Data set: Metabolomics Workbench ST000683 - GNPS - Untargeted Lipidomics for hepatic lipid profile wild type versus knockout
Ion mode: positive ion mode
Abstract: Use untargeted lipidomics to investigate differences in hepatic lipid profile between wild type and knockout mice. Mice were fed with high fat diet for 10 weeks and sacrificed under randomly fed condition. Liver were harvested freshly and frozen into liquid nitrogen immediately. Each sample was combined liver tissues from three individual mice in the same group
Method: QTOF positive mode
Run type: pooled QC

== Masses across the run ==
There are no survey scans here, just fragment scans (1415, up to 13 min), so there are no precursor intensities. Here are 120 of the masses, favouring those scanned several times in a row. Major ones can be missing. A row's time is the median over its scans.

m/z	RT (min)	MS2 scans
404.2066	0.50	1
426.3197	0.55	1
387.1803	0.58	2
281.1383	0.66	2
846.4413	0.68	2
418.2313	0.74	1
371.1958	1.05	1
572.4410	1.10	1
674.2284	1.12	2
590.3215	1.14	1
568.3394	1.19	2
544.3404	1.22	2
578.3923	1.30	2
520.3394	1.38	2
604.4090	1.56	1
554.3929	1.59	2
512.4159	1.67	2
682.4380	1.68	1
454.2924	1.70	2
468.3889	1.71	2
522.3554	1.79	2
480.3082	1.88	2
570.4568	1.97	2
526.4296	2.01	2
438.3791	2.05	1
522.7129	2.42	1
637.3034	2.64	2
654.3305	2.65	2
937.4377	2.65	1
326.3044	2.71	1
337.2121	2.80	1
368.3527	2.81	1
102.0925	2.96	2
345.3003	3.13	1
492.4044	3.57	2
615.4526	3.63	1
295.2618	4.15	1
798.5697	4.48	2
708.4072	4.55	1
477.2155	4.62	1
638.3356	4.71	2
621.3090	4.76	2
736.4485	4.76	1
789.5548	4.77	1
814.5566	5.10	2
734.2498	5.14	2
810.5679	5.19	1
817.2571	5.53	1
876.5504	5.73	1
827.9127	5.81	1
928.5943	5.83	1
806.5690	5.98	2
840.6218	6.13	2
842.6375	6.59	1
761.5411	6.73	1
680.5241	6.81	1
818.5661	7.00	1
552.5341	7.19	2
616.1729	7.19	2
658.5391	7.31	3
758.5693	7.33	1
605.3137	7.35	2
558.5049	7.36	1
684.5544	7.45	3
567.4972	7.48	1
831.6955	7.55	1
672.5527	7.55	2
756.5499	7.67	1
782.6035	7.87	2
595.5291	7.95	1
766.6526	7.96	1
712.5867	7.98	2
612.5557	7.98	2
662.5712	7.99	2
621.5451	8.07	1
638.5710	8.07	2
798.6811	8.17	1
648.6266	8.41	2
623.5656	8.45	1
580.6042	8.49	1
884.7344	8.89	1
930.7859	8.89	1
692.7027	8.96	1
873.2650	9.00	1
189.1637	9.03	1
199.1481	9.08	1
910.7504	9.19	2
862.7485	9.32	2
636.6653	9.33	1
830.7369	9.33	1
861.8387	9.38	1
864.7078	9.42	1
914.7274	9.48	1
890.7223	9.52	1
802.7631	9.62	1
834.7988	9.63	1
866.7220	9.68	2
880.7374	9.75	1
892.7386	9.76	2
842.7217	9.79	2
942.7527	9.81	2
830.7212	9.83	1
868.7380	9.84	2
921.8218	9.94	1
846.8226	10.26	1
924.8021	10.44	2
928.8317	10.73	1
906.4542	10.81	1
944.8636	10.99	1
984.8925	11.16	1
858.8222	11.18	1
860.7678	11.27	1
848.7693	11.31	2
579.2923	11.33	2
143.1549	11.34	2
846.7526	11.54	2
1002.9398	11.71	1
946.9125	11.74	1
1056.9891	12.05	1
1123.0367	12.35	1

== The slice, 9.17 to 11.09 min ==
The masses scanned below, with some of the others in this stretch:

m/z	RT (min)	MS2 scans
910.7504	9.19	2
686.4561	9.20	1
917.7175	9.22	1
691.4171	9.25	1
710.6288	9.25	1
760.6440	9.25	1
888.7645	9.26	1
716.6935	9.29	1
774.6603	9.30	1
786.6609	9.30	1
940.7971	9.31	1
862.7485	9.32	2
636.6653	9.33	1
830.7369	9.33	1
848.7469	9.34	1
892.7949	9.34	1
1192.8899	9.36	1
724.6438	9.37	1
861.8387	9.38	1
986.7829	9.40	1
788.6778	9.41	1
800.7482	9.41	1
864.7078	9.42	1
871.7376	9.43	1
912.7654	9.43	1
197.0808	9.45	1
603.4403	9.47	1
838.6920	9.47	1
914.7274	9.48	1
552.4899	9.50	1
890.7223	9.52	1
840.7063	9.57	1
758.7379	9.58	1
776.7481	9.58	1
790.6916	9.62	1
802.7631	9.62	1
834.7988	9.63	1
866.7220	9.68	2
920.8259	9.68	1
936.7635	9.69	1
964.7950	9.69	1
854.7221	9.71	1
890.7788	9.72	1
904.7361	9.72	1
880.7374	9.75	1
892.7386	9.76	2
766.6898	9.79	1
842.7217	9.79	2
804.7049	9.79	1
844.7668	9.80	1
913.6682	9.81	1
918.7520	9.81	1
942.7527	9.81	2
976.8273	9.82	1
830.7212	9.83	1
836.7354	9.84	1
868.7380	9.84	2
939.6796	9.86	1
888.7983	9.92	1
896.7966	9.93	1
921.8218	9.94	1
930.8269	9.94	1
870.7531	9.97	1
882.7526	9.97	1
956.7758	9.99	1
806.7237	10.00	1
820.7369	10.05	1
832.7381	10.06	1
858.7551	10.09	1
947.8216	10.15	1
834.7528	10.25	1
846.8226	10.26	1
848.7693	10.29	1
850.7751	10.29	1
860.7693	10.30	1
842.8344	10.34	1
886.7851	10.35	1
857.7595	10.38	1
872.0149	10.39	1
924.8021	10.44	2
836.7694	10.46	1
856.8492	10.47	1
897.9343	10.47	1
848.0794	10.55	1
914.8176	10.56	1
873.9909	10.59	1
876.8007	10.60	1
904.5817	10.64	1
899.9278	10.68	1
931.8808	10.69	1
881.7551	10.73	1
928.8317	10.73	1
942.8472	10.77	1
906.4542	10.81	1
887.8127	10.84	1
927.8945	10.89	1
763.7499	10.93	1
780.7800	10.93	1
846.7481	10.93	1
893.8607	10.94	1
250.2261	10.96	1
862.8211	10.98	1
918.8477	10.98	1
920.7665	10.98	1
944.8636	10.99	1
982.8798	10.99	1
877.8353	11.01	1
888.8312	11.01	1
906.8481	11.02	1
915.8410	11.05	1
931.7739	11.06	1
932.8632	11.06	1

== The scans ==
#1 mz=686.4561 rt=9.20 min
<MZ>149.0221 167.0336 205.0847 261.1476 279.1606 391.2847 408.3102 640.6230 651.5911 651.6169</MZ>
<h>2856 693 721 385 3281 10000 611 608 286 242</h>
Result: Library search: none. Ranked ion formulas (unconfirmed): C35H64N3O10+, score 0.11.

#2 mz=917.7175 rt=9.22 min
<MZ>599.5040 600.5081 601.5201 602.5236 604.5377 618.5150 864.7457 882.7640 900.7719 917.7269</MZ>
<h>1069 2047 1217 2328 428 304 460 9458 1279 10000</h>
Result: Ion formula C57H98NaO7+; adduct and structure open. This ion alone may not settle the call.

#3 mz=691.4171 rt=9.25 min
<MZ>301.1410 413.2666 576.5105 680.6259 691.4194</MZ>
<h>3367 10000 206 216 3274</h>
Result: Best ion formula, uncertain: C40H60NaO8+.
Peak formulas, by exact mass: 301.1410 = C16H22NaO4+; 691.4194 = C40H60NaO8+ precursor

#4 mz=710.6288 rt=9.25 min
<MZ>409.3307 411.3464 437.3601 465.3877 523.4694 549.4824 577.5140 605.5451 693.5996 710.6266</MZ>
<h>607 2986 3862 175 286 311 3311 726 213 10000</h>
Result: triacylglycerol; TG 40:1; C43H80O6; [M+NH4]+.
Peak formulas, by exact mass: 409.3307 = C25H45O4+; 411.3464 = C25H47O4+; 437.3601 = C27H49O4+; 523.4694 = C33H63O4+; 693.5996 = C43H81O6+ (loss of NH3); 710.6266 = C43H84NO6+ precursor

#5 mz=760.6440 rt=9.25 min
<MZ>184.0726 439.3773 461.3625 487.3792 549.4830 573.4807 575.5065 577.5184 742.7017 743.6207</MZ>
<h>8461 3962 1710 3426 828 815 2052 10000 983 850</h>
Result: [M+NH4]+ of TG 44:4, C47H82O6 (rule-based lipid annotation).
Peak formulas, by exact mass: 439.3773 = C27H51O4+; 461.3625 = C29H49O4+; 487.3792 = C31H51O4+; 575.5065 = C37H67O4+; 577.5184 = C37H69O4+; 743.6207 = C47H83O6+ (loss of NH3)

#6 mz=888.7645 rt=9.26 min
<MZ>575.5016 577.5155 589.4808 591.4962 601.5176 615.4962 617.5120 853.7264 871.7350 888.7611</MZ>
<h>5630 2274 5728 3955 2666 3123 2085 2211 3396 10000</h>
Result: Level 3: C55H98O7 | [M+NH4]+ | TG 52:4;O or isomer.
Peak formulas, by exact mass: 575.5016 = C37H67O4+; 589.4808 = C37H65O5+; 591.4962 = C37H67O5+; 601.5176 = C39H69O4+; 615.4962 = C39H67O5+; 888.7611 = C55H102NO7+ precursor

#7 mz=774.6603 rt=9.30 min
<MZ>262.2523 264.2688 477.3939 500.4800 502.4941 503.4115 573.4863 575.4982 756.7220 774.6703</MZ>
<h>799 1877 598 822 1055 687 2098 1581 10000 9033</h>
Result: Lipid: TG 45:4 (C48H84O6, [M+NH4]+).
Peak formulas, by exact mass: 262.2523 = C18H32N+; 264.2688 = C18H34N+; 477.3939 = C30H53O4+; 503.4115 = C32H55O4+; 573.4863 = C37H65O4+; 774.6703 = C48H88NO6+ precursor

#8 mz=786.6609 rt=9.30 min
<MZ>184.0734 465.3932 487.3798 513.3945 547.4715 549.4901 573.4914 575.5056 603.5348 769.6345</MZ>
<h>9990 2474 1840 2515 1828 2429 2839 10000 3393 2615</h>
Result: Lipid: TG 46:5 (C49H84O6, [M+NH4]+). Sum composition; the individual chains are not resolved.
Peak formulas, by exact mass: 465.3932 = C29H53O4+; 487.3798 = C31H51O4+; 513.3945 = C33H53O4+; 547.4715 = C35H63O4+; 549.4901 = C35H65O4+; 573.4914 = C37H65O4+; 575.5056 = C37H67O4+; 603.5348 = C39H71O4+; 769.6345 = C49H85O6+ (loss of NH3)

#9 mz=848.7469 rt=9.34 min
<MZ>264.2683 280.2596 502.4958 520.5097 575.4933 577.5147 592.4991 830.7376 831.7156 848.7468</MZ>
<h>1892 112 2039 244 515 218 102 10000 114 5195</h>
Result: Best ion formula, uncertain: C56H98NO4+.
Candidates for C56H97NO4 [M+H]+, with the chance of each: 15% CCC=CCC=CCC=CCC=CCC=CCC=CCCC(=O)OCC(NC(=O)CCCCCCCCCCCCCCC)C(O)C=CCCCCCCCCCCCCC (in silico); 85% not listed
Peak formulas, by exact mass: 264.2683 = C18H34N+; 502.4958 = C34H64NO+; 830.7376 = C56H96NO3+ (loss of H2O); 848.7468 = C56H98NO4+ precursor

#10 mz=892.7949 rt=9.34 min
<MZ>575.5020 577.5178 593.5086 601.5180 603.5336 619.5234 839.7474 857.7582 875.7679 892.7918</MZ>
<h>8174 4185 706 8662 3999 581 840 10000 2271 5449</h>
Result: C55H106NO7+; most likely C55H102O7 as [M+NH4]+. No structure assigned.
Peak formulas, by exact mass: 575.5020 = C37H67O4+; 577.5178 = C37H69O4+; 603.5336 = C39H71O4+; 839.7474 = C55H99O5+ (loss of 2 H2O + NH3); 857.7582 = C55H101O6+ (loss of H2O + NH3); 875.7679 = C55H103O7+ (loss of NH3); 892.7918 = C55H106NO7+ precursor

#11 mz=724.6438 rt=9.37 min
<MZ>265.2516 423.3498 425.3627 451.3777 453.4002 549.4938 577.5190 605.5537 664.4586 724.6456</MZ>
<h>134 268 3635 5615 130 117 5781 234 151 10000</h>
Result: triacylglycerol; TG 41:1; C44H82O6; [M+NH4]+.
Peak formulas, by exact mass: 423.3498 = C26H47O4+; 425.3627 = C26H49O4+; 451.3777 = C28H51O4+; 577.5190 = C37H69O4+; 724.6456 = C44H86NO6+ precursor

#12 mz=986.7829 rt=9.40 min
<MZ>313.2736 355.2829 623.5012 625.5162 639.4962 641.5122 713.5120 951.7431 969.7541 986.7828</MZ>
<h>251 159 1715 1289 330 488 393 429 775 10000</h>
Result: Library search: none. Formula: undetermined. Precursor loses NH3 to 969.7541.

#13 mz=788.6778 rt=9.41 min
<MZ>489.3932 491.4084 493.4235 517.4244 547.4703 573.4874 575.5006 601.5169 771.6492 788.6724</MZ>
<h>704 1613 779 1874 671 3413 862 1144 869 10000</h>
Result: Lipid: TG 46:4 (C49H86O6, [M+NH4]+). Sum composition; the individual chains are not resolved.
Peak formulas, by exact mass: 489.3932 = C31H53O4+; 491.4084 = C31H55O4+; 493.4235 = C31H57O4+; 517.4244 = C33H57O4+; 547.4703 = C35H63O4+; 573.4874 = C37H65O4+; 575.5006 = C37H67O4+; 601.5169 = C39H69O4+; 771.6492 = C49H87O6+ (loss of NH3); 788.6724 = C49H90NO6+ precursor

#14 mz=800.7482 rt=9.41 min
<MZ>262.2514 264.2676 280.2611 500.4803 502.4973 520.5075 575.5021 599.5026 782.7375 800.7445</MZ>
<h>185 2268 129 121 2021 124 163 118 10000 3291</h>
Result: C52H98NO4+; most likely C52H97NO4 as [M+H]+. No structure assigned.
Candidates for C52H97NO4 [M+H]+, with the chance of each: 18% CCCCCC=CCC=CCCCCCCCC(=O)OCC(NC(=O)CCCCCCCCCCCCCCC)C(O)C=CCCCCCCCCCCCCC (in silico); 82% not listed
Peak formulas, by exact mass: 264.2676 = C18H34N+; 502.4973 = C34H64NO+; 782.7375 = C52H96NO3+ (loss of H2O); 800.7445 = C52H98NO4+ precursor

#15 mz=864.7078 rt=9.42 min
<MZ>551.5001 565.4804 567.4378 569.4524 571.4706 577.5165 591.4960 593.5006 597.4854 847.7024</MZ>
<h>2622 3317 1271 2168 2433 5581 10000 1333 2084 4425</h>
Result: Ion formula C55H94NO6+; adduct and structure open.
Peak formulas, by exact mass: 565.4804 = C35H65O5+; 567.4378 = C37H59O4+; 571.4706 = C37H63O4+; 577.5165 = C37H69O4+; 591.4960 = C37H67O5+; 597.4854 = C39H65O4+; 847.7024 = C55H93NO5+•

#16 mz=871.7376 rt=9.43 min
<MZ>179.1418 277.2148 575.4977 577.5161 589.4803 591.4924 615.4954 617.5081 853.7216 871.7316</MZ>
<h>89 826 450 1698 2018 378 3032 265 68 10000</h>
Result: Best ion formula, uncertain: C53H100NaO7+.
Peak formulas, by exact mass: 575.4977 = C35H68NaO4+; 615.4954 = C37H68NaO5+; 617.5081 = C37H70NaO5+; 871.7316 = C53H100NaO7+ precursor

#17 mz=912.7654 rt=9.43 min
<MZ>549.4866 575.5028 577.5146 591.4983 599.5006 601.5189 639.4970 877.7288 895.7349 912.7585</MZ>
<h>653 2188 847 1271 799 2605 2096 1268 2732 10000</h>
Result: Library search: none. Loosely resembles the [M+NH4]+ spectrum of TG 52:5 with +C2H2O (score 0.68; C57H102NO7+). Formula: undetermined. Precursor loses H2O + NH3 to 877.7288.

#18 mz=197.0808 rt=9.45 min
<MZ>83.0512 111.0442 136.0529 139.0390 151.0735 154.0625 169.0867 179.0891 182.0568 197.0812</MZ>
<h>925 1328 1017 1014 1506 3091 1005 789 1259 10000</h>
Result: C10H13O4+; most likely C10H12O4 as [M+H]+. No structure assigned.
Candidates for C10H12O4 [M+H]+, with the chance of each: 6% 2,6-dimethoxy-3,5-dimethylcyclohexa-2,5-diene-1,4-dione, COC1=C(C)C(=O)C(C)=C(OC)C1=O; 4% 4,5-dimethoxy-3,6-dimethylcyclohexa-3,5-diene-1,2-dione, COC1=C(C)C(=O)C(=O)C(C)=C1OC; 90% not listed
Peak formulas, by exact mass: 111.0442 = C6H7O2+ (loss of C4H6O2); 136.0529 = C8H8O2+•; 139.0390 = C7H7O3+ (loss of C3H6O); 154.0625 = C8H10O3+•; 169.0867 = C9H13O3+ (loss of CO); 182.0568 = C9H10O4+•; 197.0812 = C10H13O4+ precursor

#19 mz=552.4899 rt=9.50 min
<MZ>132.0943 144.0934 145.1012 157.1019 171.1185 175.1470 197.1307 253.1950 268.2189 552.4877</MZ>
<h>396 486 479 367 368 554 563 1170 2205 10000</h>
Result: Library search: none. Formula: undetermined. By mass alone: 157.1019 C12H13+, 145.1012 C11H13+.

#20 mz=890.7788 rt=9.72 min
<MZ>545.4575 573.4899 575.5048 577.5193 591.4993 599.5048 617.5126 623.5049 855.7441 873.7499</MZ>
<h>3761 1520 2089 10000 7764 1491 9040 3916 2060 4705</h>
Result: Best ion formula, uncertain: C55H104NO7+.
Peak formulas, by exact mass: 545.4575 = C35H61O4+; 573.4899 = C37H65O4+; 575.5048 = C37H67O4+; 577.5193 = C37H69O4+; 591.4993 = C37H67O5+; 617.5126 = C39H69O5+; 855.7441 = C55H99O6+ (loss of H2O + NH3); 873.7499 = C55H101O7+ (loss of NH3)

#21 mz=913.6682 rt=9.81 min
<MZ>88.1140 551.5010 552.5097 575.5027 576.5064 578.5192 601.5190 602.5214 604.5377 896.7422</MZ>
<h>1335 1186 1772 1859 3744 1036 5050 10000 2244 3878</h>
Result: Best ion formula, uncertain: C57H94KO6+.
Peak formulas, by exact mass: 551.5010 = C35H67O4+; 575.5027 = C37H67O4+; 576.5064 = C39H69K+•; 578.5192 = C39H71K+•; 601.5190 = C39H69O4+; 602.5214 = C41H71K+•; 604.5377 = C41H73K+•

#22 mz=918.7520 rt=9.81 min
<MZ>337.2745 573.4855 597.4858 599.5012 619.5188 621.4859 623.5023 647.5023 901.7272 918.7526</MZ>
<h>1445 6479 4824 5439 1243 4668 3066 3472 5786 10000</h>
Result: [M+NH4]+ of TG 56:9, C59H96O6 (rule-based lipid annotation).
Peak formulas, by exact mass: 337.2745 = C21H37O3+; 573.4855 = C37H65O4+; 597.4858 = C39H65O4+; 599.5012 = C39H67O4+; 619.5188 = C38H69NO5+•; 621.4859 = C41H65O4+; 623.5023 = C41H67O4+; 647.5023 = C43H67O4+; 901.7272 = C59H97O6+ (loss of NH3); 918.7526 = C59H100NO6+ precursor

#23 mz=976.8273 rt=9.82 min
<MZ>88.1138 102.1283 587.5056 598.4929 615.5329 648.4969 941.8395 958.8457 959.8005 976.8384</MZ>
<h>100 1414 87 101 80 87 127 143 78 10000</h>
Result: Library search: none. Formula: undetermined. By mass alone: 102.1283 C6H16N+.

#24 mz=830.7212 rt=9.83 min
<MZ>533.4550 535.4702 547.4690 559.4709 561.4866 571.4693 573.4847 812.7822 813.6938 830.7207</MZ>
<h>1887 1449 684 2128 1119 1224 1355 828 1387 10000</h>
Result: Lipid: TG 49:4 (C52H92O6, [M+NH4]+).
Peak formulas, by exact mass: 533.4550 = C34H61O4+; 535.4702 = C34H63O4+; 547.4690 = C35H63O4+; 559.4709 = C36H63O4+; 561.4866 = C36H65O4+; 571.4693 = C37H63O4+; 573.4847 = C37H65O4+; 813.6938 = C52H93O6+ (loss of NH3); 830.7207 = C52H96NO6+ precursor

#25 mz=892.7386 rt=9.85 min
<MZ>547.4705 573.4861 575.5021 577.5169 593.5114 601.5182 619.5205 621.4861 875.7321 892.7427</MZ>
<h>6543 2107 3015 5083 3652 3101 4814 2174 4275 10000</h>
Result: Ion formula C57H98NO6+; adduct and structure open.
Peak formulas, by exact mass: 547.4705 = C35H63O4+; 573.4861 = C37H65O4+; 575.5021 = C37H67O4+; 577.5169 = C37H69O4+; 593.5114 = C37H69O5+; 601.5182 = C39H69O4+; 619.5205 = C38H69NO5+•; 621.4861 = C41H65O4+; 875.7321 = C57H97NO5+•; 892.7427 = C57H98NO6+ precursor

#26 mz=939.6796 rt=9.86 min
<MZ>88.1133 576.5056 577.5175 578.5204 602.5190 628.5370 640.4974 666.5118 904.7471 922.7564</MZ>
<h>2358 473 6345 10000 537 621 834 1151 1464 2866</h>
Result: Elutes with scan 22, and together they fit one molecule, C59H96O6, as [M+NH4]+ there and [M+K]+ here. The ion is then C59H96KO6+.
Peak formulas, by exact mass: 577.5175 = C37H69O4+; 578.5204 = C39H71K+•; 666.5118 = C45H71KO+•

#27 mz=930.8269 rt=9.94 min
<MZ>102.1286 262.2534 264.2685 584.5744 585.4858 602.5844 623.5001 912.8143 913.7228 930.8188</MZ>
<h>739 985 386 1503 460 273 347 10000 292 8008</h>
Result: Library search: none. Formula: undetermined. Precursor loses H2O to 912.8143. By mass alone: 102.1286 C6H16N+.

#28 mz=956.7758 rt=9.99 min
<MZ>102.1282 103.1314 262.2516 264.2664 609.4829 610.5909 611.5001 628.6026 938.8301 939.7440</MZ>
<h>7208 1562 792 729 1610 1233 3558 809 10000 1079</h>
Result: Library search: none. Formula: undetermined. By mass alone: 102.1282 C6H16N+.

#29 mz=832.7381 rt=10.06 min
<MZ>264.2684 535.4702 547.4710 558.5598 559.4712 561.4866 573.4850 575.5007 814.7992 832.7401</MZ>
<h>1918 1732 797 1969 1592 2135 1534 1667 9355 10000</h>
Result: Ion formula C52H98NO6+; adduct and structure open.
Peak formulas, by exact mass: 264.2684 = C18H34N+; 535.4702 = C34H63O4+; 547.4710 = C35H63O4+; 558.5598 = C38H72NO+; 559.4712 = C36H63O4+; 561.4866 = C36H65O4+; 573.4850 = C37H65O4+; 575.5007 = C37H67O4+; 832.7401 = C52H98NO6+ precursor

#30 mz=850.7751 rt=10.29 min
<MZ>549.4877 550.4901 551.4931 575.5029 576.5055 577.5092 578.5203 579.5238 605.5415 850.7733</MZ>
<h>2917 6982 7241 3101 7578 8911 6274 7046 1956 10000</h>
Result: Ion formula C53H102NO6+; adduct and structure open. Likely class: Glycerolipids. What was isolated is the M+2 isotope of that ion.

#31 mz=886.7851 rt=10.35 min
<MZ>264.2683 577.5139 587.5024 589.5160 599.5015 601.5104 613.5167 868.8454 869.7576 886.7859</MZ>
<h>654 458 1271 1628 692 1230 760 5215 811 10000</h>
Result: Ion formula C56H104NO6+; adduct and structure open.
Peak formulas, by exact mass: 264.2683 = C18H34N+; 587.5024 = C38H67O4+; 589.5160 = C38H69O4+; 599.5015 = C39H67O4+; 601.5104 = C38H67NO4+•; 613.5167 = C40H69O4+; 869.7576 = C56H101O6+ (loss of NH3); 886.7859 = C56H104NO6+ precursor

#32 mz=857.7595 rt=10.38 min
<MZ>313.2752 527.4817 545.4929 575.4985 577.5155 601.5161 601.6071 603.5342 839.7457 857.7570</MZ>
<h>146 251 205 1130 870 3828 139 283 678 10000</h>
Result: Best ion formula, uncertain: C55H101O6+.
Peak formulas, by exact mass: 527.4817 = C36H63O2+; 545.4929 = C36H65O3+; 601.5161 = C39H69O4+; 603.5342 = C39H71O4+; 839.7457 = C55H99O5+ (loss of H2O); 857.7570 = C55H101O6+ precursor

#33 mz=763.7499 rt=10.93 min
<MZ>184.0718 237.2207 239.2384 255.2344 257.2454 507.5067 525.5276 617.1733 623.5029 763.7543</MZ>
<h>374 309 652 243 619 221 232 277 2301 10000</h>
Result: Best ion formula, uncertain: C50H99O4+. This ion alone may not settle the call.

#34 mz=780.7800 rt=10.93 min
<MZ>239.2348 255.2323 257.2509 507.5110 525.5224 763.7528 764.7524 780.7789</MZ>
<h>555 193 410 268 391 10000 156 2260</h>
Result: C50H102NO4+; most likely C50H98O4 as [M+NH4]+. No structure assigned.
Candidates for C50H98O4 [M+NH4]+, with the chance of each: 19% 18-hexadecanoyloxyoctadecyl hexadecanoate, CCCCCCCCCCCCCCCC(=O)OCCCCCCCCCCCCCCCCCCOC(=O)CCCCCCCCCCCCCCC; 5% CCCCCCCCCCCCCCCC(=O)OCCCCCCCCCCCCCCCCCCCCCCCCCCCCCCCCCC(=O)O (in silico); 3% CCCCCCCCCCCCCCCCOC(=O)CCCCCCCCCCC(CCCCCC)OC(=O)CCCCCCCCCCCCCCC (in silico); 73% not listed
Peak formulas, by exact mass: 763.7528 = C50H99O4+ (loss of NH3); 780.7789 = C50H102NO4+ precursor

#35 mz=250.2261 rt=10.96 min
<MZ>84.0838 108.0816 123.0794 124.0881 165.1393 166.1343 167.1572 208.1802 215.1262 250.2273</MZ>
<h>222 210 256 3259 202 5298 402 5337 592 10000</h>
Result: C15H28N3+; most likely C15H27N3 as [M+H]+. No structure assigned.
Peak formulas, by exact mass: 166.1343 = C9H16N3+ (loss of C6H12); 208.1802 = C12H22N3+ (loss of C3H6); 250.2273 = C15H28N3+ precursor

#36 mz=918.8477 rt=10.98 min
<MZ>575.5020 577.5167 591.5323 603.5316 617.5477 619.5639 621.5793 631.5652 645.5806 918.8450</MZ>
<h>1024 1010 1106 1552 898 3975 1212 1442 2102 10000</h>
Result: Lipid: TG 55:2 (C58H108O6, [M+NH4]+). Only the total of carbons and double bonds is known.
Peak formulas, by exact mass: 575.5020 = C37H67O4+; 577.5167 = C37H69O4+; 591.5323 = C38H71O4+; 603.5316 = C39H71O4+; 617.5477 = C40H73O4+; 619.5639 = C40H75O4+; 621.5793 = C40H77O4+; 631.5652 = C41H75O4+; 645.5806 = C42H77O4+; 918.8450 = C58H112NO6+ precursor

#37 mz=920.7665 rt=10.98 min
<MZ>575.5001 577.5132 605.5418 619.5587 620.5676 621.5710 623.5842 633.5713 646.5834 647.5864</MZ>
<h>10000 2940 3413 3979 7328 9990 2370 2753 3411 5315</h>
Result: Ion formula C57H103NNaO6+; adduct and structure open. This ion alone may not settle the call.
Peak formulas, by exact mass: 605.5418 = C38H71NO4+•; 633.5713 = C40H75NO4+•

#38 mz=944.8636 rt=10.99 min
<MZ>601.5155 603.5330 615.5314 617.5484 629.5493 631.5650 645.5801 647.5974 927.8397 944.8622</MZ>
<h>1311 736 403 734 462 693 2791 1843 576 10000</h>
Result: Lipid: TG 57:3 (C60H110O6, [M+NH4]+).
Peak formulas, by exact mass: 603.5330 = C39H71O4+; 615.5314 = C40H71O4+; 617.5484 = C40H73O4+; 629.5493 = C41H73O4+; 631.5650 = C41H75O4+; 645.5801 = C42H77O4+; 647.5974 = C42H79O4+; 927.8397 = C60H111O6+ (loss of NH3); 944.8622 = C60H114NO6+ precursor

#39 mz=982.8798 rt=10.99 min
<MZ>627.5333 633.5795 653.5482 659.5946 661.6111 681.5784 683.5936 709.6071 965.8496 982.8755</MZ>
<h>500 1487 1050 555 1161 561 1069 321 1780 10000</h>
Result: [M+NH4]+ of TG 60:5, C63H112O6 (rule-based lipid annotation).
Peak formulas, by exact mass: 627.5333 = C41H71O4+; 633.5795 = C41H77O4+; 653.5482 = C43H73O4+; 659.5946 = C43H79O4+; 661.6111 = C43H81O4+; 681.5784 = C45H77O4+; 683.5936 = C45H79O4+; 965.8496 = C63H113O6+ (loss of NH3); 982.8755 = C63H116NO6+ precursor

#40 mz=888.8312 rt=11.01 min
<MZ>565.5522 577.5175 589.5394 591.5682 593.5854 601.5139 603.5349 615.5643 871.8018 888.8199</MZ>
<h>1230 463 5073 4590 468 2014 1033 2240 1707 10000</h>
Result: Best ion formula, uncertain: C57H110NO5+. This scan alone may not settle the call.

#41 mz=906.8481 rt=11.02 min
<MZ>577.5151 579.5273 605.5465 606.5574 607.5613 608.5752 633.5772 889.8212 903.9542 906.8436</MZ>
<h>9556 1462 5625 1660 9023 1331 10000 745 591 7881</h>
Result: triacylglycerol; TG 54:1; C57H108O6; [M+NH4]+.
Peak formulas, by exact mass: 889.8212 = C57H109O6+ (loss of NH3); 906.8436 = C57H112NO6+ precursor

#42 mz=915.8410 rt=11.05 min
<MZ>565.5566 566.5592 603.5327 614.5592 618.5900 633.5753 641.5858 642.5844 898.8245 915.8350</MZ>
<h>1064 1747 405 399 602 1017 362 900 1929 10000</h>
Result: Best ion formula, uncertain: C59H111O6+. This ion alone may not settle the call.

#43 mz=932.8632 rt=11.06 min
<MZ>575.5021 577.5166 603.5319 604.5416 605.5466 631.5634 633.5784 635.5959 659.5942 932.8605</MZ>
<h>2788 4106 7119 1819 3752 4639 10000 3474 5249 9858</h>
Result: Lipid: TG 56:2 (C59H110O6, [M+NH4]+).
Peak formulas, by exact mass: 575.5021 = C37H67O4+; 577.5166 = C37H69O4+; 603.5319 = C39H71O4+; 604.5416 = C39H72O4+•; 631.5634 = C41H75O4+; 633.5784 = C41H77O4+; 635.5959 = C41H79O4+; 659.5942 = C43H79O4+; 932.8605 = C59H114NO6+ precursor

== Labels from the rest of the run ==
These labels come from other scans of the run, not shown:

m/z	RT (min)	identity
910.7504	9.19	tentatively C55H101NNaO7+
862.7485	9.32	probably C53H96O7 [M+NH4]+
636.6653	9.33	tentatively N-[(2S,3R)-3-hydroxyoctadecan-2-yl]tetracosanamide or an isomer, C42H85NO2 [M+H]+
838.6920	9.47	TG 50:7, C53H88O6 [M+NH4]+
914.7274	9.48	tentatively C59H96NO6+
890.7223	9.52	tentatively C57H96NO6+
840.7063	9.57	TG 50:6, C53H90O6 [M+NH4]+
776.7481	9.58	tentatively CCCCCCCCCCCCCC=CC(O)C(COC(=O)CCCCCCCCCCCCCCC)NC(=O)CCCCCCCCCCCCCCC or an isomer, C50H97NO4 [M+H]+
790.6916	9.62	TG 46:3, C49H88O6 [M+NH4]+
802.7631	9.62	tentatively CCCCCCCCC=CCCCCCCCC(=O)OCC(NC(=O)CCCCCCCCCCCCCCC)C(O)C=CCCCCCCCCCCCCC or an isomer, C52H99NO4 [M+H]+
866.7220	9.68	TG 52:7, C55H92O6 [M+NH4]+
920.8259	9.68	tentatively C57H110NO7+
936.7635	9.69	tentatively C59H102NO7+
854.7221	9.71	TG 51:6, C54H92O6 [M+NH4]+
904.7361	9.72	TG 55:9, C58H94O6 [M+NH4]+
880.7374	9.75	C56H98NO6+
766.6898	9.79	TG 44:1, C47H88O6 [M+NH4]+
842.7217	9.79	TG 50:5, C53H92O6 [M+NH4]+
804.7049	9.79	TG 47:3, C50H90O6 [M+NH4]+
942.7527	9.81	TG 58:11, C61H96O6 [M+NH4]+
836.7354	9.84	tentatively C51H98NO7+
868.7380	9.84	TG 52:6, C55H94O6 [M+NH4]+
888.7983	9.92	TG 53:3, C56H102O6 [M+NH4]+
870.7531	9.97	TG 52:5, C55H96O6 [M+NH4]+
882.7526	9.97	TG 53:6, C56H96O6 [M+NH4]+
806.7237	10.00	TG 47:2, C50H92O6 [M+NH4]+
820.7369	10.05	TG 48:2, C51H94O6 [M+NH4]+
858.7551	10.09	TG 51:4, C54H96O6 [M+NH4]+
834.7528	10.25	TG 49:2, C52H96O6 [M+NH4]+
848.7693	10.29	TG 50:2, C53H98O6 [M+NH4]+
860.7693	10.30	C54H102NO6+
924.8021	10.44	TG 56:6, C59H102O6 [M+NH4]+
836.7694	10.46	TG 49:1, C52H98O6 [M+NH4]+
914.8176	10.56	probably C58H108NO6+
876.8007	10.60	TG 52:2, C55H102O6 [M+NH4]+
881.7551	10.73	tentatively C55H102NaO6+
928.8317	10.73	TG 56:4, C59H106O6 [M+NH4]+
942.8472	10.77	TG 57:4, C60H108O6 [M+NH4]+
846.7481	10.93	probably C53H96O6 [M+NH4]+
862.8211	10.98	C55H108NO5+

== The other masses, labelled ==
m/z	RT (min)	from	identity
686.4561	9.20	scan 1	unknown
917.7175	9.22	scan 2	probably C57H98NaO7+
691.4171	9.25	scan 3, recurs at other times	tentatively C40H60NaO8+ (perhaps background, or a peak's tail)
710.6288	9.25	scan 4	TG 40:1, C43H80O6 [M+NH4]+
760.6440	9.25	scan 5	TG 44:4, C47H82O6 [M+NH4]+
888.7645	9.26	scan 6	tentatively TG 52:4;O or an isomer, C55H98O7 [M+NH4]+
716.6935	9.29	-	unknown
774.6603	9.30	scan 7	TG 45:4, C48H84O6 [M+NH4]+
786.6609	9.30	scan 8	TG 46:5, C49H84O6 [M+NH4]+
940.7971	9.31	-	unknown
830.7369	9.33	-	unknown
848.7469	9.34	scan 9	tentatively C56H98NO4+
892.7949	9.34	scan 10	probably C55H102O7 [M+NH4]+
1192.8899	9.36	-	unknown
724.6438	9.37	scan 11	TG 41:1, C44H82O6 [M+NH4]+
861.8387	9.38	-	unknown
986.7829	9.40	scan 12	unknown
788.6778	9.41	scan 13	TG 46:4, C49H86O6 [M+NH4]+
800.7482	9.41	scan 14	probably C52H97NO4 [M+H]+
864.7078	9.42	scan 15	C55H94NO6+
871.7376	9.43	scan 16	tentatively C53H100NaO7+
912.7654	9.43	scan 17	unknown
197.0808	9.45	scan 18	probably C10H12O4 [M+H]+
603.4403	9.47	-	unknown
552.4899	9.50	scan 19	unknown
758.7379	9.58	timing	probably [M+H-H2O]+ of the molecule that gives 776.7481 (C50H97NO4)
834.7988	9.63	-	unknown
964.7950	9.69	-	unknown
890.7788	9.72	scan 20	tentatively C55H104NO7+
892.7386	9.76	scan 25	C57H98NO6+
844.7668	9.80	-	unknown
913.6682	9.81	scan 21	tentatively C57H94KO6+
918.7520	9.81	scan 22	TG 56:9, C59H96O6 [M+NH4]+
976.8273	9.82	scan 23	unknown
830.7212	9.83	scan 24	TG 49:4, C52H92O6 [M+NH4]+
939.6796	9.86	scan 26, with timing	probably [M+K]+ of the molecule that gives 918.7520 (TG 56:9)
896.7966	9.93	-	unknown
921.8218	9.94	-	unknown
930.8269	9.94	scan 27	unknown
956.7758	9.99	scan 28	unknown
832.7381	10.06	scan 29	C52H98NO6+
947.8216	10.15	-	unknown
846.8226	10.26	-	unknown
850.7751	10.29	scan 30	perhaps an isotope peak of C53H102NO6+
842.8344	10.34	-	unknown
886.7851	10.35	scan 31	C56H104NO6+
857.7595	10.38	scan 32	tentatively C55H101O6+
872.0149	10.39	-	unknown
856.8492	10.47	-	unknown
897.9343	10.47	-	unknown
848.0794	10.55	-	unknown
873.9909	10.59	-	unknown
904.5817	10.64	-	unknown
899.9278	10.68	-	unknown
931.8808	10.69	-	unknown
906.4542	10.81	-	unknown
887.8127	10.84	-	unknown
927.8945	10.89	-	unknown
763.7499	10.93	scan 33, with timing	probably [M+H]+ of the molecule that gives 780.7800 (C50H98O4)
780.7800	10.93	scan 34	probably C50H98O4 [M+NH4]+
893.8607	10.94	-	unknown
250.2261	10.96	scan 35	probably C15H27N3 [M+H]+
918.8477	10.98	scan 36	TG 55:2, C58H108O6 [M+NH4]+
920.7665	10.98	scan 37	probably C57H103NNaO6+
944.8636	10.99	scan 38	TG 57:3, C60H110O6 [M+NH4]+
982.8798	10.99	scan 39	TG 60:5, C63H112O6 [M+NH4]+
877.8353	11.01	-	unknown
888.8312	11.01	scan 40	tentatively C57H110NO5+
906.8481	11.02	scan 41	TG 54:1, C57H108O6 [M+NH4]+
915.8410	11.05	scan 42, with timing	probably [M+H]+ of the molecule that gives 932.8632 (TG 56:2)
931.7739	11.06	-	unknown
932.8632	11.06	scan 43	TG 56:2, C59H110O6 [M+NH4]+

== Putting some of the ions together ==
- At 9.58 min, 2 masses probably come from one molecule, tentatively CCCCCCCCCCCCCC=CC(O)C(COC(=O)CCCCCCCCCCCCCCC)NC(=O)CCCCCCCCCCCCCCC or an isomer (C50H97NO4): 776.7481 [M+H]+ and 758.7379 [M+H-H2O]+.
- At 9.81 min, 2 masses probably come from one molecule, TG 56:9 (C59H96O6): 918.7520 [M+NH4]+ and 939.6796 [M+K]+.
- At 10.93 min, 2 masses probably come from one molecule, C50H98O4: 780.7800 [M+NH4]+ and 763.7499 [M+H]+.
- At 11.06 min, 2 masses probably come from one molecule, TG 56:2 (C59H110O6): 932.8632 [M+NH4]+ and 915.8410 [M+H]+.